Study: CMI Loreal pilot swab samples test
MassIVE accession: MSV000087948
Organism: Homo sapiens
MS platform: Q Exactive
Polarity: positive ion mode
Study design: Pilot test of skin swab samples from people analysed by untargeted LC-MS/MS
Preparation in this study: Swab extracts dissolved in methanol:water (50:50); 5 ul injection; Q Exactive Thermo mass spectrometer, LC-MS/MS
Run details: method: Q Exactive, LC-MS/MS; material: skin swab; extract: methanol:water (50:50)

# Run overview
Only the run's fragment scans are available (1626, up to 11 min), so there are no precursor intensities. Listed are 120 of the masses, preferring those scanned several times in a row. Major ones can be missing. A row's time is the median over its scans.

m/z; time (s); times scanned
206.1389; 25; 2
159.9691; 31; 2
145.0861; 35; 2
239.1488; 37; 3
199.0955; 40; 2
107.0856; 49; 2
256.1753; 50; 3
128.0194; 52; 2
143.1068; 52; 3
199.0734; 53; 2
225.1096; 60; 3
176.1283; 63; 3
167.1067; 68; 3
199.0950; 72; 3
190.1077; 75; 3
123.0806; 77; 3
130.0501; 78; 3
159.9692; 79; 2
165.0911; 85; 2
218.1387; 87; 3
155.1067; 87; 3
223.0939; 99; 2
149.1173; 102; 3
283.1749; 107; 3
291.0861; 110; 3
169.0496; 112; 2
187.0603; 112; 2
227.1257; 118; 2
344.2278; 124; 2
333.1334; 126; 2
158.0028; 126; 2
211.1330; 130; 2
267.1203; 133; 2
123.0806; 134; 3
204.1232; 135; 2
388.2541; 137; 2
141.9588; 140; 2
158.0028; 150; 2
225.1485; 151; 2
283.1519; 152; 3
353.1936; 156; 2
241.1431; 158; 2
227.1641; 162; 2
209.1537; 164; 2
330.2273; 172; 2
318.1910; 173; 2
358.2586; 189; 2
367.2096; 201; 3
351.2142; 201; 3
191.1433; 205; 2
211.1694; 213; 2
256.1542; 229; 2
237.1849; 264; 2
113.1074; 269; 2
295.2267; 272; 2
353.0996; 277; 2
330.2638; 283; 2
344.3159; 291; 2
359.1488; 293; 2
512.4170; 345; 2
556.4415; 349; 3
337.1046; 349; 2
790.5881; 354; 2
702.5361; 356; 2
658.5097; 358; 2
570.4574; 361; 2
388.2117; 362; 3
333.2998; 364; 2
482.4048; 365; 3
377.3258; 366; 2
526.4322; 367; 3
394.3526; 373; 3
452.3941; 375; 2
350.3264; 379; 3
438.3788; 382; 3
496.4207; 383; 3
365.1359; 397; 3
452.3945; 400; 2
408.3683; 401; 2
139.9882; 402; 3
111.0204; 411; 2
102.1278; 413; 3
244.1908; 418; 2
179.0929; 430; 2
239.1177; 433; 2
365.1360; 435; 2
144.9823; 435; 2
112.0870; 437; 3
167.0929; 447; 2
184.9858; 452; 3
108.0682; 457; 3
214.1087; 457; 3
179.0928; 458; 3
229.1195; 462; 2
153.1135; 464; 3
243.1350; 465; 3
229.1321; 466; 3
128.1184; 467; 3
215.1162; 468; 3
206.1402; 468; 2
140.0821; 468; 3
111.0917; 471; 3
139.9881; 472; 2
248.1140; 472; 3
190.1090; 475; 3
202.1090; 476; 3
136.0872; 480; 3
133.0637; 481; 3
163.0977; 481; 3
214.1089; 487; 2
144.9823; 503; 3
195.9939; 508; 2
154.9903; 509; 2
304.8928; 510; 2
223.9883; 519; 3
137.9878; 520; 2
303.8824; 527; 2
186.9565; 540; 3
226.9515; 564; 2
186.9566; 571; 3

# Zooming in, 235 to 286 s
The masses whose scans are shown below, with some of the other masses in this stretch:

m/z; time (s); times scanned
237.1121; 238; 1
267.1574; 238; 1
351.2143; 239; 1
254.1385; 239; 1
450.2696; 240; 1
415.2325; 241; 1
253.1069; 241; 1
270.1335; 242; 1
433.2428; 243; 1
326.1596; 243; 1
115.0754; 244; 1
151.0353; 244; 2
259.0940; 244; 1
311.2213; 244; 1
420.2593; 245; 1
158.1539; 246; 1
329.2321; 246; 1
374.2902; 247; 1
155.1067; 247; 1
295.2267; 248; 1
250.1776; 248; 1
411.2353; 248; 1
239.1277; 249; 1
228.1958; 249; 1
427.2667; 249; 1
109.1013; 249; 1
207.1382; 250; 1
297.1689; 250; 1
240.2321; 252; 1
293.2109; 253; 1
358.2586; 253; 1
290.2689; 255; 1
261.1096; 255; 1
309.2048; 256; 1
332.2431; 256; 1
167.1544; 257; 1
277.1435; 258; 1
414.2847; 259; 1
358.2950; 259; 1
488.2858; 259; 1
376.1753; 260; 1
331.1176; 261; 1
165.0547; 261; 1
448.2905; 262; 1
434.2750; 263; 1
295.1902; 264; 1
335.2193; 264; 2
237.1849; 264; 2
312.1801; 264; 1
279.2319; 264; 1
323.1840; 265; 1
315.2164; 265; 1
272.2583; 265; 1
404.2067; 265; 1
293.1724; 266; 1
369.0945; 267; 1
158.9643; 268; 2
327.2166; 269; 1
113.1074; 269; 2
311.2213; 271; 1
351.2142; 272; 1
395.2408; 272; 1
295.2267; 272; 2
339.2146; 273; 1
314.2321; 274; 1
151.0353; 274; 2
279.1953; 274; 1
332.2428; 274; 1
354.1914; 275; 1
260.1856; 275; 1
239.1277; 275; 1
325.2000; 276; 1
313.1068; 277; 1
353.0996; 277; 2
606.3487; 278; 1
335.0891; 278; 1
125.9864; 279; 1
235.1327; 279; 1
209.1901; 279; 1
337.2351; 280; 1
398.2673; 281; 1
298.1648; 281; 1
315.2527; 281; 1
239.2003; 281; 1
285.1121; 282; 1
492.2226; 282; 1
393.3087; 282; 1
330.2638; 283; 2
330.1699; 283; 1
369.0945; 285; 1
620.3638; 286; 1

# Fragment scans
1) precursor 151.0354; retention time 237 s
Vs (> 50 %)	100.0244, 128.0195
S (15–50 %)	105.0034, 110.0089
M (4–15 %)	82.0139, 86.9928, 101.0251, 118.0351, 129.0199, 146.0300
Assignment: Likely magnesium adduct ion: MgC5H7N2O2+.

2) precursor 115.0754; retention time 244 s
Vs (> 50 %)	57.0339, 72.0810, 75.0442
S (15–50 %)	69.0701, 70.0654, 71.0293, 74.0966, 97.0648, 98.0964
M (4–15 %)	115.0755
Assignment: Precursor loses H2O to 97.0648, CH2O2 to 69.0701. Fragments with one fitting formula: 97.0648 C6H9O+, 75.0442 C3H7O2+, 70.0654 C4H8N+, 69.0701 C5H9+, 57.0339 C3H5O+. Often a marker: 70.0654 (proline immonium); isomers are possible. No confident formula. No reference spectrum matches.

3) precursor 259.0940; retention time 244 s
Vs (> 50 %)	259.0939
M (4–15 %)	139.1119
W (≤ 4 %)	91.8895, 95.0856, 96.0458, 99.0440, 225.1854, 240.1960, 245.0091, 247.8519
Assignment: The ion is C13H16NaO4+. Another ion of the same compound would help confirm this.

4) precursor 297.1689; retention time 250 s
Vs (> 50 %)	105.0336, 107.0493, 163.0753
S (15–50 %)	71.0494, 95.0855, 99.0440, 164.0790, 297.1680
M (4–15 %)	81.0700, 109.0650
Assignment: Likely formula C16H24O5 ([M+H]+, ion C16H25O5+). Class: Benzene and substituted derivatives. A better scan would help confirm this.
Ranked candidates for C16H24O5 [M+H]+: CC(CO)OCC(C)OCC(C)OC(=O)c1ccccc1 15%; 2-[2-(2-hydroxypropoxy)propoxy]propyl benzoate, CC(O)COC(C)COC(C)COC(=O)c1ccccc1 4%; other 81%
Assigned peaks: m/z 71.0494 C4H7O+; m/z 81.0700 C6H9+; m/z 95.0855 C7H11+; m/z 99.0440 C5H7O2+ loss of C11H18O3; m/z 105.0336 C7H5O+ loss of C9H20O4; m/z 107.0493 C7H7O+ loss of C9H18O4; m/z 109.0650 C7H9O+ loss of C9H16O4; m/z 163.0753 C10H11O2+ loss of C6H14O3; m/z 297.1680 C16H25O5+ (precursor)

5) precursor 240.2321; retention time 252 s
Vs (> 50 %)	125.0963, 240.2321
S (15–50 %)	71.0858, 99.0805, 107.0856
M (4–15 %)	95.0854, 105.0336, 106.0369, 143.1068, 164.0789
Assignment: Best ion formula, uncertain: C15H30NO+.
Assigned peaks: m/z 71.0858 C5H11+ loss of C10H19NO; m/z 95.0854 C7H11+ loss of C8H19NO; m/z 99.0805 C6H11O+ loss of C9H19N; m/z 107.0856 C8H11+; m/z 125.0963 C8H13O+ loss of C7H17N; m/z 240.2321 C15H30NO+ (precursor)

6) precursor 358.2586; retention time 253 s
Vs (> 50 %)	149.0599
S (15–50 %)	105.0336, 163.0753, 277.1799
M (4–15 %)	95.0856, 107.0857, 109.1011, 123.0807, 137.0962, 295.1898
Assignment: Best ion formula, uncertain: C19H36NO5+.
Assigned peaks: m/z 95.0856 C7H11+; m/z 105.0336 C7H5O+; m/z 107.0857 C8H11+; m/z 109.1011 C8H13+; m/z 123.0807 C8H11O+; m/z 137.0962 C9H13O+; m/z 149.0599 C9H9O2+; m/z 163.0753 C10H11O2+; m/z 277.1799 C17H25O3+; m/z 295.1898 C17H27O4+

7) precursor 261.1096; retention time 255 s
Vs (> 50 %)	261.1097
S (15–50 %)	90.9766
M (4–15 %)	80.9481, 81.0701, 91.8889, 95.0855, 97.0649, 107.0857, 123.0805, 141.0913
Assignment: Likely formula C13H18O4 ([M+Na]+, ion C13H18NaO4+). Class: Benzene and substituted derivatives. Another ion of the same compound would help confirm this.
Assigned peaks: m/z 81.0701 C6H9+ loss of C7H9NaO4; m/z 95.0855 C7H11+ loss of C6H7NaO4; m/z 97.0649 C6H9O+ loss of C7H9NaO3; m/z 107.0857 C8H11+ loss of C5H7NaO4; m/z 123.0805 C8H11O+ loss of C5H7NaO3; m/z 141.0913 C8H13O2+ loss of C5H5NaO2; m/z 261.1097 C13H18NaO4+ (precursor)

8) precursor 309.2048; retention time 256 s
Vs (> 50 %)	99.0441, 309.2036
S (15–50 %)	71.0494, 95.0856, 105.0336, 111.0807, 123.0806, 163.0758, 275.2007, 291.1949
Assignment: Precursor loses H2O to 291.1949. Fragments with one fitting formula: 123.0806 C8H11O+, 111.0807 C7H11O+, 99.0441 C5H7O2+, 95.0856 C7H11+, 71.0494 C4H7O+. No confident formula. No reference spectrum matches.

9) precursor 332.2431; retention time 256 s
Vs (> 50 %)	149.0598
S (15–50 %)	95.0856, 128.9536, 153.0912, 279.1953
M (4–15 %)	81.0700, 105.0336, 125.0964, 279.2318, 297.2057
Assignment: [M+NH4]+ of C17H30O5; a weak lead is 5-oxoheptadecanedioic acid, O=C(O)CCCCCCCCCCCC(=O)CCCC(=O)O or something close to it. Class: Fatty Acyls.
Assigned peaks: m/z 81.0700 C6H9+; m/z 95.0856 C7H11+; m/z 105.0336 C7H5O+; m/z 125.0964 C8H13O+; m/z 149.0598 C9H9O2+; m/z 153.0912 C9H13O2+; m/z 279.1953 C17H27O3+ loss of 2 H2O + NH3; m/z 297.2057 C17H29O4+ loss of H2O + NH3

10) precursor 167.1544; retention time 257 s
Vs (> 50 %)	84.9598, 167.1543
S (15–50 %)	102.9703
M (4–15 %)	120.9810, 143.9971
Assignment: Best ion formula, uncertain: C10H19N2+. The call may need more than this one scan. Much of the strong signal is not assigned to this ion.

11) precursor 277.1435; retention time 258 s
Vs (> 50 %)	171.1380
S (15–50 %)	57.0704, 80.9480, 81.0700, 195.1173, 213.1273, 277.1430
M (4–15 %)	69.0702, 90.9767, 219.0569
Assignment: Likely formula C16H20O4 ([M+H]+, ion C16H21O4+).

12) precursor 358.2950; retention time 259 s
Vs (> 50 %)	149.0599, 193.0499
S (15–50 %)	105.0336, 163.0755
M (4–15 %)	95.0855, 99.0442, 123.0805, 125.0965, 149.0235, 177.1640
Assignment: Likely formula C20H36O4 ([M+NH4]+, ion C20H40NO4+). A better scan would help confirm this.
Assigned peaks: m/z 95.0855 C7H11+; m/z 99.0442 C5H7O2+; m/z 105.0336 C7H5O+; m/z 123.0805 C8H11O+; m/z 125.0965 C8H13O+; m/z 149.0599 C9H9O2+; m/z 163.0755 C10H11O2+; m/z 177.1640 C13H21+

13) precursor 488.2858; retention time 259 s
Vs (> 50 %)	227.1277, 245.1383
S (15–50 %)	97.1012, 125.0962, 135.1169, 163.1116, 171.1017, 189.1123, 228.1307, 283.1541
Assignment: Best ion formula, uncertain: C24H42NO9+.
Assigned peaks: m/z 97.1012 C7H13+; m/z 125.0962 C8H13O+; m/z 135.1169 C10H15+; m/z 163.1116 C11H15O+; m/z 171.1017 C9H15O3+; m/z 189.1123 C9H17O4+; m/z 227.1277 C12H19O4+; m/z 245.1383 C12H21O5+; m/z 283.1541 C15H23O5+

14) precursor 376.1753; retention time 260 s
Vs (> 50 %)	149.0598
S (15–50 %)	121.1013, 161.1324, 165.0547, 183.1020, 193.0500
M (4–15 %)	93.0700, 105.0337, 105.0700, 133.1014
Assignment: [M+NH4]+ of C20H22O6; a weak lead is Triethylene glycol dibenzoate, O=C(OCCOCCOCCOC(=O)c1ccccc1)c1ccccc1 or something close to it.
Ranked candidates for C20H22O6 [M+NH4]+: Triethylene glycol dibenzoate, O=C(OCCOCCOCCOC(=O)c1ccccc1)c1ccccc1 25%; other 75%
Assigned peaks: m/z 93.0700 C7H9+; m/z 105.0337 C7H5O+; m/z 105.0700 C8H9+; m/z 121.1013 C9H13+; m/z 133.1014 C10H13+; m/z 149.0598 C9H9O2+; m/z 161.1324 C12H17+; m/z 165.0547 C9H9O3+; m/z 183.1020 C10H15O3+ loss of C10H11NO3; m/z 193.0500 C10H9O4+ loss of C10H17NO2

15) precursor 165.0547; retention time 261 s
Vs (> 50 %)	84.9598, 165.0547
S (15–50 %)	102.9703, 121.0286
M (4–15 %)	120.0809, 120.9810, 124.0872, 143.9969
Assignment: No confident formula. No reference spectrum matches.

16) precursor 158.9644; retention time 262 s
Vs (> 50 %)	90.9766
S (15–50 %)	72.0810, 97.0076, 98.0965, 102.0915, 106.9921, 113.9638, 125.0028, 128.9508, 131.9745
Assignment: No confident formula. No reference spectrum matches.

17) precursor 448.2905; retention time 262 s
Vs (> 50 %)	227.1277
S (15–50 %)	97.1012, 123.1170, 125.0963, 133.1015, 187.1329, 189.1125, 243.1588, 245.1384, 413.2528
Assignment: Best ion formula, uncertain: C22H42NO8+.
Assigned peaks: m/z 97.1012 C7H13+; m/z 123.1170 C9H15+; m/z 125.0963 C8H13O+; m/z 133.1015 C10H13+; m/z 187.1329 C10H19O3+; m/z 189.1125 C9H17O4+; m/z 227.1277 C12H19O4+; m/z 243.1588 C13H23O4+; m/z 245.1384 C12H21O5+; m/z 413.2528 C22H37O7+ loss of H2O + NH3

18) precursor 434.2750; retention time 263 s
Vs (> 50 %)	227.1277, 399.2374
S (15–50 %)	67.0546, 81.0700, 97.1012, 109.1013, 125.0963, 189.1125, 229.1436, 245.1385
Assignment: Best ion formula, uncertain: C21H40NO8+.
Assigned peaks: m/z 67.0546 C5H7+; m/z 81.0700 C6H9+; m/z 97.1012 C7H13+; m/z 109.1013 C8H13+; m/z 125.0963 C8H13O+; m/z 189.1125 C9H17O4+; m/z 227.1277 C12H19O4+; m/z 229.1436 C12H21O4+; m/z 245.1385 C12H21O5+ loss of C9H19NO3; m/z 399.2374 C21H35O7+ loss of H2O + NH3

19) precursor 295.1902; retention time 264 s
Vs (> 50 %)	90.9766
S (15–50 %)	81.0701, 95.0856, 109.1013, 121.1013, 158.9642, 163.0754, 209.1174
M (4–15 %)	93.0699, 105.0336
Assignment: Best ion formula, uncertain: C17H27O4+.
Assigned peaks: m/z 81.0701 C6H9+; m/z 93.0699 C7H9+; m/z 95.0856 C7H11+; m/z 105.0336 C7H5O+ loss of C10H22O3; m/z 109.1013 C8H13+ loss of C9H14O4; m/z 121.1013 C9H13+ loss of C8H14O4; m/z 163.0754 C10H11O2+ loss of C7H16O2; m/z 209.1174 C12H17O3+ loss of C5H10O

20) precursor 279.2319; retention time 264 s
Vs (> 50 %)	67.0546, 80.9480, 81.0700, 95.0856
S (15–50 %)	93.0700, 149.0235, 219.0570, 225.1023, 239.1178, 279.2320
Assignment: A weak lead: FA 18:2;O, C18H32O3, [M+H-H2O]+.
Assigned peaks: m/z 67.0546 C5H7+; m/z 81.0700 C6H9+ loss of C12H22O2; m/z 93.0700 C7H9+ loss of C11H22O2; m/z 95.0856 C7H11+ loss of C11H20O2; m/z 279.2320 C18H31O2+ (precursor)

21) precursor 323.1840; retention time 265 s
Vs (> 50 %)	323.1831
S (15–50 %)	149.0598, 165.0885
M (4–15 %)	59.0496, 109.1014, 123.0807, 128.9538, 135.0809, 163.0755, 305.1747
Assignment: Precursor loses H2O to 305.1747. Fragments with one fitting formula: 135.0809 C9H11O+, 123.0807 C8H11O+, 109.1014 C8H13+, 59.0496 C3H7O+. No confident formula. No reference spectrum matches.

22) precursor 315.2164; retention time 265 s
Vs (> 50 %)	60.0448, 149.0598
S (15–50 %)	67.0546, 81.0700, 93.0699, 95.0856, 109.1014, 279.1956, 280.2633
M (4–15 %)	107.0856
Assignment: Likely formula C17H30O5 ([M+H]+, ion C17H31O5+).
Assigned peaks: m/z 67.0546 C5H7+; m/z 81.0700 C6H9+; m/z 93.0699 C7H9+; m/z 95.0856 C7H11+; m/z 107.0856 C8H11+; m/z 109.1014 C8H13+; m/z 149.0598 C9H9O2+; m/z 279.1956 C17H27O3+ loss of 2 H2O

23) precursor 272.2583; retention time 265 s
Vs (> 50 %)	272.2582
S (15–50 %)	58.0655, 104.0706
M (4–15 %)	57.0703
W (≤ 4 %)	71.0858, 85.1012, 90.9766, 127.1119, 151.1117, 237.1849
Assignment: [M+H]+ of C16H33NO2; probably 2-(Dodecyldimethylammonio)acetate, CCCCCCCCCCCC[N+](C)(C)CC(=O)[O-] or a near isomer.
Assigned peaks: m/z 57.0703 C4H9+; m/z 58.0655 C3H8N+; m/z 71.0858 C5H11+; m/z 85.1012 C6H13+ loss of C10H21NO2; m/z 104.0706 C4H10NO2+ loss of C12H24; m/z 127.1119 C8H15O+ loss of C8H19NO; m/z 272.2582 C16H34NO2+ (precursor)

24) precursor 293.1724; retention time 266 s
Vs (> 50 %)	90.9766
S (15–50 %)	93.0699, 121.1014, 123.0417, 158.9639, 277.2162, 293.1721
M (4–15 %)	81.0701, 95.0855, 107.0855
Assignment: Likely formula C15H26O4 ([M+Na]+, ion C15H26NaO4+). Another ion of the same compound would help confirm this.
Assigned peaks: m/z 81.0701 C6H9+; m/z 93.0699 C7H9+; m/z 95.0855 C7H11+ loss of C8H15NaO4; m/z 107.0855 C8H11+ loss of C7H15NaO4; m/z 121.1014 C9H13+ loss of C6H13NaO4; m/z 123.0417 C5H8NaO2+ loss of C10H18O2; m/z 293.1721 C15H26NaO4+ (precursor)

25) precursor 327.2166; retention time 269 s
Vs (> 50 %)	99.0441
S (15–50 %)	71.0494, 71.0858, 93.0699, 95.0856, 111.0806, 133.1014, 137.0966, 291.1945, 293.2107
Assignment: Likely formula C18H30O5 ([M+H]+, ion C18H31O5+).
Assigned peaks: m/z 71.0494 C4H7O+; m/z 71.0858 C5H11+; m/z 93.0699 C7H9+; m/z 95.0856 C7H11+; m/z 99.0441 C5H7O2+; m/z 111.0806 C7H11O+; m/z 133.1014 C10H13+ loss of C8H18O5; m/z 137.0966 C9H13O+ loss of C9H18O4

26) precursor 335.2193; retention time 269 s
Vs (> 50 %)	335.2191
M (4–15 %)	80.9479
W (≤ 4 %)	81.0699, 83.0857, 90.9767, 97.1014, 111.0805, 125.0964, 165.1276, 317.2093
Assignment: The ion is C18H32NaO4+. Another ion of the same compound would help confirm this.

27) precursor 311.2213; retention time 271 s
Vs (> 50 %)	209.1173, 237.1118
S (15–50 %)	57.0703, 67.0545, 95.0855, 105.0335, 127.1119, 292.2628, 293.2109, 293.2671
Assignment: Best ion formula, uncertain: C18H31O4+.
Assigned peaks: m/z 57.0703 C4H9+; m/z 67.0545 C5H7+; m/z 95.0855 C7H11+; m/z 105.0335 C7H5O+; m/z 127.1119 C8H15O+ loss of C10H16O3; m/z 209.1173 C12H17O3+ loss of C6H14O; m/z 293.2109 C18H29O3+ loss of H2O

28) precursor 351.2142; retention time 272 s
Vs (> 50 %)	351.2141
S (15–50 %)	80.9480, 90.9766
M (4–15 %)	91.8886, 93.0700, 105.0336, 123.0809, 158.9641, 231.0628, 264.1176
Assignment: The ion is C18H32NaO5+. Another ion of the same compound would help confirm this.

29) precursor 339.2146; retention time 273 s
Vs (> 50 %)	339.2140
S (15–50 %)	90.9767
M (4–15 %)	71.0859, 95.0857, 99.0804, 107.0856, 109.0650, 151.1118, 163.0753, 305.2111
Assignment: Fragments with one fitting formula: 151.1118 C10H15O+, 109.0650 C7H9O+, 107.0856 C8H11+, 99.0804 C6H11O+, 95.0857 C7H11+, 71.0859 C5H11+. No confident formula. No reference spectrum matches.

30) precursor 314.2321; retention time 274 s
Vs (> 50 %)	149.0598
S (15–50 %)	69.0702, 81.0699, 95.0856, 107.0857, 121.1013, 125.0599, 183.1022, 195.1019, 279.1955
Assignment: Likely formula C17H28O4 ([M+NH4]+, ion C17H32NO4+).
Assigned peaks: m/z 69.0702 C5H9+; m/z 81.0699 C6H9+; m/z 95.0856 C7H11+; m/z 107.0857 C8H11+; m/z 121.1013 C9H13+ loss of C8H19NO4; m/z 125.0599 C7H9O2+ loss of C10H23NO2; m/z 149.0598 C9H9O2+; m/z 183.1022 C10H15O3+ loss of C7H17NO; m/z 279.1955 C17H27O3+ loss of H2O + NH3

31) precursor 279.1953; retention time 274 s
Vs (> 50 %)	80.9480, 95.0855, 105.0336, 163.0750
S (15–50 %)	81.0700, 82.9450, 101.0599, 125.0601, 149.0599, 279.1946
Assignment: Appears at about the same time as scan 30, and the two masses fit one molecule, C17H28O4, as [M+NH4]+ there and [M+H-H2O]+ here. That would make the ion C17H27O3+.
Assigned peaks: m/z 81.0700 C6H9+ loss of C11H18O3; m/z 95.0855 C7H11+ loss of C10H16O3; m/z 101.0599 C5H9O2+ loss of C12H18O; m/z 105.0336 C7H5O+ loss of C10H22O2; m/z 125.0601 C7H9O2+ loss of C10H18O; m/z 149.0599 C9H9O2+ loss of C8H18O; m/z 163.0750 C10H11O2+ loss of C7H16O; m/z 279.1946 C17H27O3+ (precursor)

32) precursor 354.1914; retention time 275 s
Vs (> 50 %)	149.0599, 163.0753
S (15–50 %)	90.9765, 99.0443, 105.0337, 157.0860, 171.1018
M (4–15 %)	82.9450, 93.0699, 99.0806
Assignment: Likely formula C18H24O6 ([M+NH4]+, ion C18H28NO6+).
Assigned peaks: m/z 93.0699 C7H9+; m/z 99.0443 C5H7O2+; m/z 99.0806 C6H11O+; m/z 105.0337 C7H5O+; m/z 149.0599 C9H9O2+; m/z 157.0860 C8H13O3+ loss of C10H15NO3; m/z 163.0753 C10H11O2+ loss of C8H17NO4; m/z 171.1018 C9H15O3+ loss of C9H13NO3

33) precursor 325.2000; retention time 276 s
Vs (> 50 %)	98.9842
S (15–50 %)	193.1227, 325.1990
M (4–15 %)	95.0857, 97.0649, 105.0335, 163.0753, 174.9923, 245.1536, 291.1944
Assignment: Fragments with one fitting formula: 97.0649 C6H9O+, 95.0857 C7H11+. No confident formula. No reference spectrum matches.

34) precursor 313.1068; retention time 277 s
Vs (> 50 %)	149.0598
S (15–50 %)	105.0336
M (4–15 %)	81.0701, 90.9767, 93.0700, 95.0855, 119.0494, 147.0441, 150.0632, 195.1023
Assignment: Likely formula C18H16O5 ([M+H]+, ion C18H17O5+).
Assigned peaks: m/z 81.0701 C6H9+; m/z 93.0700 C7H9+; m/z 95.0855 C7H11+; m/z 105.0336 C7H5O+; m/z 119.0494 C8H7O+ loss of C10H10O4; m/z 147.0441 C9H7O2+ loss of C9H10O3; m/z 149.0598 C9H9O2+ loss of C9H8O3

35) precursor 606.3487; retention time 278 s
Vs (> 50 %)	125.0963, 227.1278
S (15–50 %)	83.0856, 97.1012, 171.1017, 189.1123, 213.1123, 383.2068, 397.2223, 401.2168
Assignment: Best ion formula, uncertain: C29H52NO12+.
Assigned peaks: m/z 83.0856 C6H11+; m/z 97.1012 C7H13+; m/z 125.0963 C8H13O+; m/z 171.1017 C9H15O3+; m/z 189.1123 C9H17O4+; m/z 213.1123 C11H17O4+; m/z 227.1278 C12H19O4+; m/z 383.2068 C20H31O7+; m/z 397.2223 C21H33O7+; m/z 401.2168 C20H33O8+

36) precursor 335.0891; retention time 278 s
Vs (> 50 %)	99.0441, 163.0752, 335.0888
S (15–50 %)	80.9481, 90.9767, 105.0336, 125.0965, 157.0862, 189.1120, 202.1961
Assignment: Elutes with scan 34, and the two masses fit one molecule, C18H16O5, as [M+H]+ there and [M+Na]+ here. That would make the ion C18H16NaO5+.

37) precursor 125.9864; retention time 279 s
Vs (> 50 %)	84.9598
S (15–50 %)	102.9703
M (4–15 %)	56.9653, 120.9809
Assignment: Likely calcium adduct ion: CaC3H4NO2+.

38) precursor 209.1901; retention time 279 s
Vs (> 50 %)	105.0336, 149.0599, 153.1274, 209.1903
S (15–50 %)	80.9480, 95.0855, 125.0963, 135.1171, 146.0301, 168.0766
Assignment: The ion is C14H25O+.

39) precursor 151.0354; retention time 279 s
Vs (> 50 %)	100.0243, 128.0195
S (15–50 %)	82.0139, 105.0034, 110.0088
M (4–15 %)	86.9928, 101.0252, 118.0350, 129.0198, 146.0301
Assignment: Likely magnesium adduct ion: MgC5H7N2O2+.

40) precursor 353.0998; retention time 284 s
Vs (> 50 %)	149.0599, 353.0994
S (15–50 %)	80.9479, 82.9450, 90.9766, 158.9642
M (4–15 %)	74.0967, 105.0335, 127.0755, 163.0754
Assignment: Best ion formula, uncertain: C18H18NaO6+. Another ion of the same compound would help confirm this.

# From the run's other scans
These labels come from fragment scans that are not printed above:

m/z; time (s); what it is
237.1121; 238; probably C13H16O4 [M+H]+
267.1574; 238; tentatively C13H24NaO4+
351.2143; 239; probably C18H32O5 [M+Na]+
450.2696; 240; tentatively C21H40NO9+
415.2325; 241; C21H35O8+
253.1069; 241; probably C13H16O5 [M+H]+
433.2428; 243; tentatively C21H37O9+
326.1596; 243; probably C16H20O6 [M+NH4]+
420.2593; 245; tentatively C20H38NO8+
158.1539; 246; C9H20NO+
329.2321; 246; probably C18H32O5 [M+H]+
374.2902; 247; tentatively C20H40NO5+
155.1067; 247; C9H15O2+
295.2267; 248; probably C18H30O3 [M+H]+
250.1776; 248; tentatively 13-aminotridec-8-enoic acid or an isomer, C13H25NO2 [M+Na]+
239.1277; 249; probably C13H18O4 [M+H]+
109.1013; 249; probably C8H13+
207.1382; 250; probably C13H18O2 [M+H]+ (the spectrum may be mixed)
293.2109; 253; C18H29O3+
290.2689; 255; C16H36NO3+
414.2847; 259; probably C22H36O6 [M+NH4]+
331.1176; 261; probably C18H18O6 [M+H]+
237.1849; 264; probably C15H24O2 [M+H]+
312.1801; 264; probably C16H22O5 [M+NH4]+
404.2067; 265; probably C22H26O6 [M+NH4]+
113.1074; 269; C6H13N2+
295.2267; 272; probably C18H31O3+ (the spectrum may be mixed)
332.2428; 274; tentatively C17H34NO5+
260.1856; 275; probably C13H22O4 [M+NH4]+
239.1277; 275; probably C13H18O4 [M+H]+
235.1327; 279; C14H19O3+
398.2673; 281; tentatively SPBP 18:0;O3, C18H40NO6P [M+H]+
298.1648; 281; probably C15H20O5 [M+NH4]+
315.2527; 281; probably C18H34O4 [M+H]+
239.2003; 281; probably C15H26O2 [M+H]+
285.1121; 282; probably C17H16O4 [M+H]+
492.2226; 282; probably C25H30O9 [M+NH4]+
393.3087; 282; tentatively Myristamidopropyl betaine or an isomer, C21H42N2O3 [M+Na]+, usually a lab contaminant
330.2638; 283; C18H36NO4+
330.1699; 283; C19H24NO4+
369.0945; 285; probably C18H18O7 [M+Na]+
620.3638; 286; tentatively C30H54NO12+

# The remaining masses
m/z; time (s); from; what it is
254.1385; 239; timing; probably [M+NH4]+ of the molecule that gives 237.1121 (C13H16O4)
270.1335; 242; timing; probably [M+NH4]+ of the molecule that gives 253.1069 (C13H16O5)
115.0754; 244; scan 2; no label
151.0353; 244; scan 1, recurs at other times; probably a magnesium adduct ion (perhaps background, or a peak's tail)
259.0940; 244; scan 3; probably C13H16NaO4+
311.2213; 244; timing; probably [M+H-H2O]+ of the molecule that gives 329.2321 (C18H32O5)
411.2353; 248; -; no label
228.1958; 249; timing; probably [M+H]+ of the molecule that gives 250.1776 (tentatively 13-aminotridec-8-enoic acid or an isomer)
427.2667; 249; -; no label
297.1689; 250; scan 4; probably C16H24O5 [M+H]+
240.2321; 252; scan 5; tentatively C15H30NO+
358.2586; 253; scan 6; tentatively C19H36NO5+
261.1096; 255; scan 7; probably C13H18O4 [M+Na]+
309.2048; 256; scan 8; no label
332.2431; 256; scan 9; tentatively 5-oxoheptadecanedioic acid or an isomer, C17H30O5 [M+NH4]+
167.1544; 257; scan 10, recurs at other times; tentatively C10H19N2+ (the spectrum may be mixed) (perhaps background, or a peak's tail)
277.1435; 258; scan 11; probably C16H20O4 [M+H]+
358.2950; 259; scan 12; probably C20H36O4 [M+NH4]+
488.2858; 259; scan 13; tentatively C24H42NO9+
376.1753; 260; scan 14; tentatively Triethylene glycol dibenzoate or an isomer, C20H22O6 [M+NH4]+, usually a lab contaminant
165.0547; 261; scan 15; no label
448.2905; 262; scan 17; tentatively C22H42NO8+
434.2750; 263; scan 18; tentatively C21H40NO8+
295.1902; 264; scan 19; tentatively C17H27O4+
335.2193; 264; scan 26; probably C18H32NaO4+
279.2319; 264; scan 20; tentatively FA 18:2;O, C18H32O3 [M+H-H2O]+
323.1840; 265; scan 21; no label
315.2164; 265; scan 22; probably C17H30O5 [M+H]+
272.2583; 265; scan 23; likely 2-(Dodecyldimethylammonio)acetate or an isomer, C16H33NO2 [M+H]+, usually a lab contaminant
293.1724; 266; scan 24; probably C15H26O4 [M+Na]+
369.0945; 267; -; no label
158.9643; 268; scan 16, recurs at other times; no label (perhaps background, or a peak's tail)
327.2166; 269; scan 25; probably C18H30O5 [M+H]+
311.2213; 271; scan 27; tentatively C18H31O4+
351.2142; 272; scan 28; probably C18H32NaO5+
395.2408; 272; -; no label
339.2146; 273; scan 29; no label
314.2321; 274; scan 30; probably C17H28O4 [M+NH4]+
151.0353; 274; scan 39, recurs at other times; probably a magnesium adduct ion (perhaps background, or a peak's tail)
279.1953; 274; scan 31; C17H27O3+
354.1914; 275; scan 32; probably C18H24O6 [M+NH4]+
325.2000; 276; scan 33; no label
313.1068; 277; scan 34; probably C18H16O5 [M+H]+
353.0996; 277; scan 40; tentatively C18H18NaO6+
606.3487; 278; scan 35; tentatively C29H52NO12+
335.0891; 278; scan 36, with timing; probably [M+Na]+ of the molecule that gives 313.1068 (C18H16O5)
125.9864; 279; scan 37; probably a calcium adduct ion
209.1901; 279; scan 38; probably C14H25O+
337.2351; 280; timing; probably [M+Na]+ of the molecule that gives 315.2527 (C18H34O4)

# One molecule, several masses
- At 238 s, 2 masses probably come from one molecule, C13H16O4: 237.1121 [M+H]+ and 254.1385 [M+NH4]+.
- At 241 s, 2 masses probably come from one molecule, C13H16O5: 253.1069 [M+H]+ and 270.1335 [M+NH4]+.
- At 246 s, 2 masses probably come from one molecule, C18H32O5: 329.2321 [M+H]+ and 311.2213 [M+H-H2O]+.
- At 248 s, 2 masses probably come from one molecule, tentatively 13-aminotridec-8-enoic acid or an isomer (C13H25NO2): 250.1776 [M+Na]+ and 228.1958 [M+H]+.
- At 277 s, 2 masses probably come from one molecule, C18H16O5: 313.1068 [M+H]+ and 335.0891 [M+Na]+.
- At 281 s, 2 masses probably come from one molecule, C18H34O4: 315.2527 [M+H]+ and 337.2351 [M+Na]+.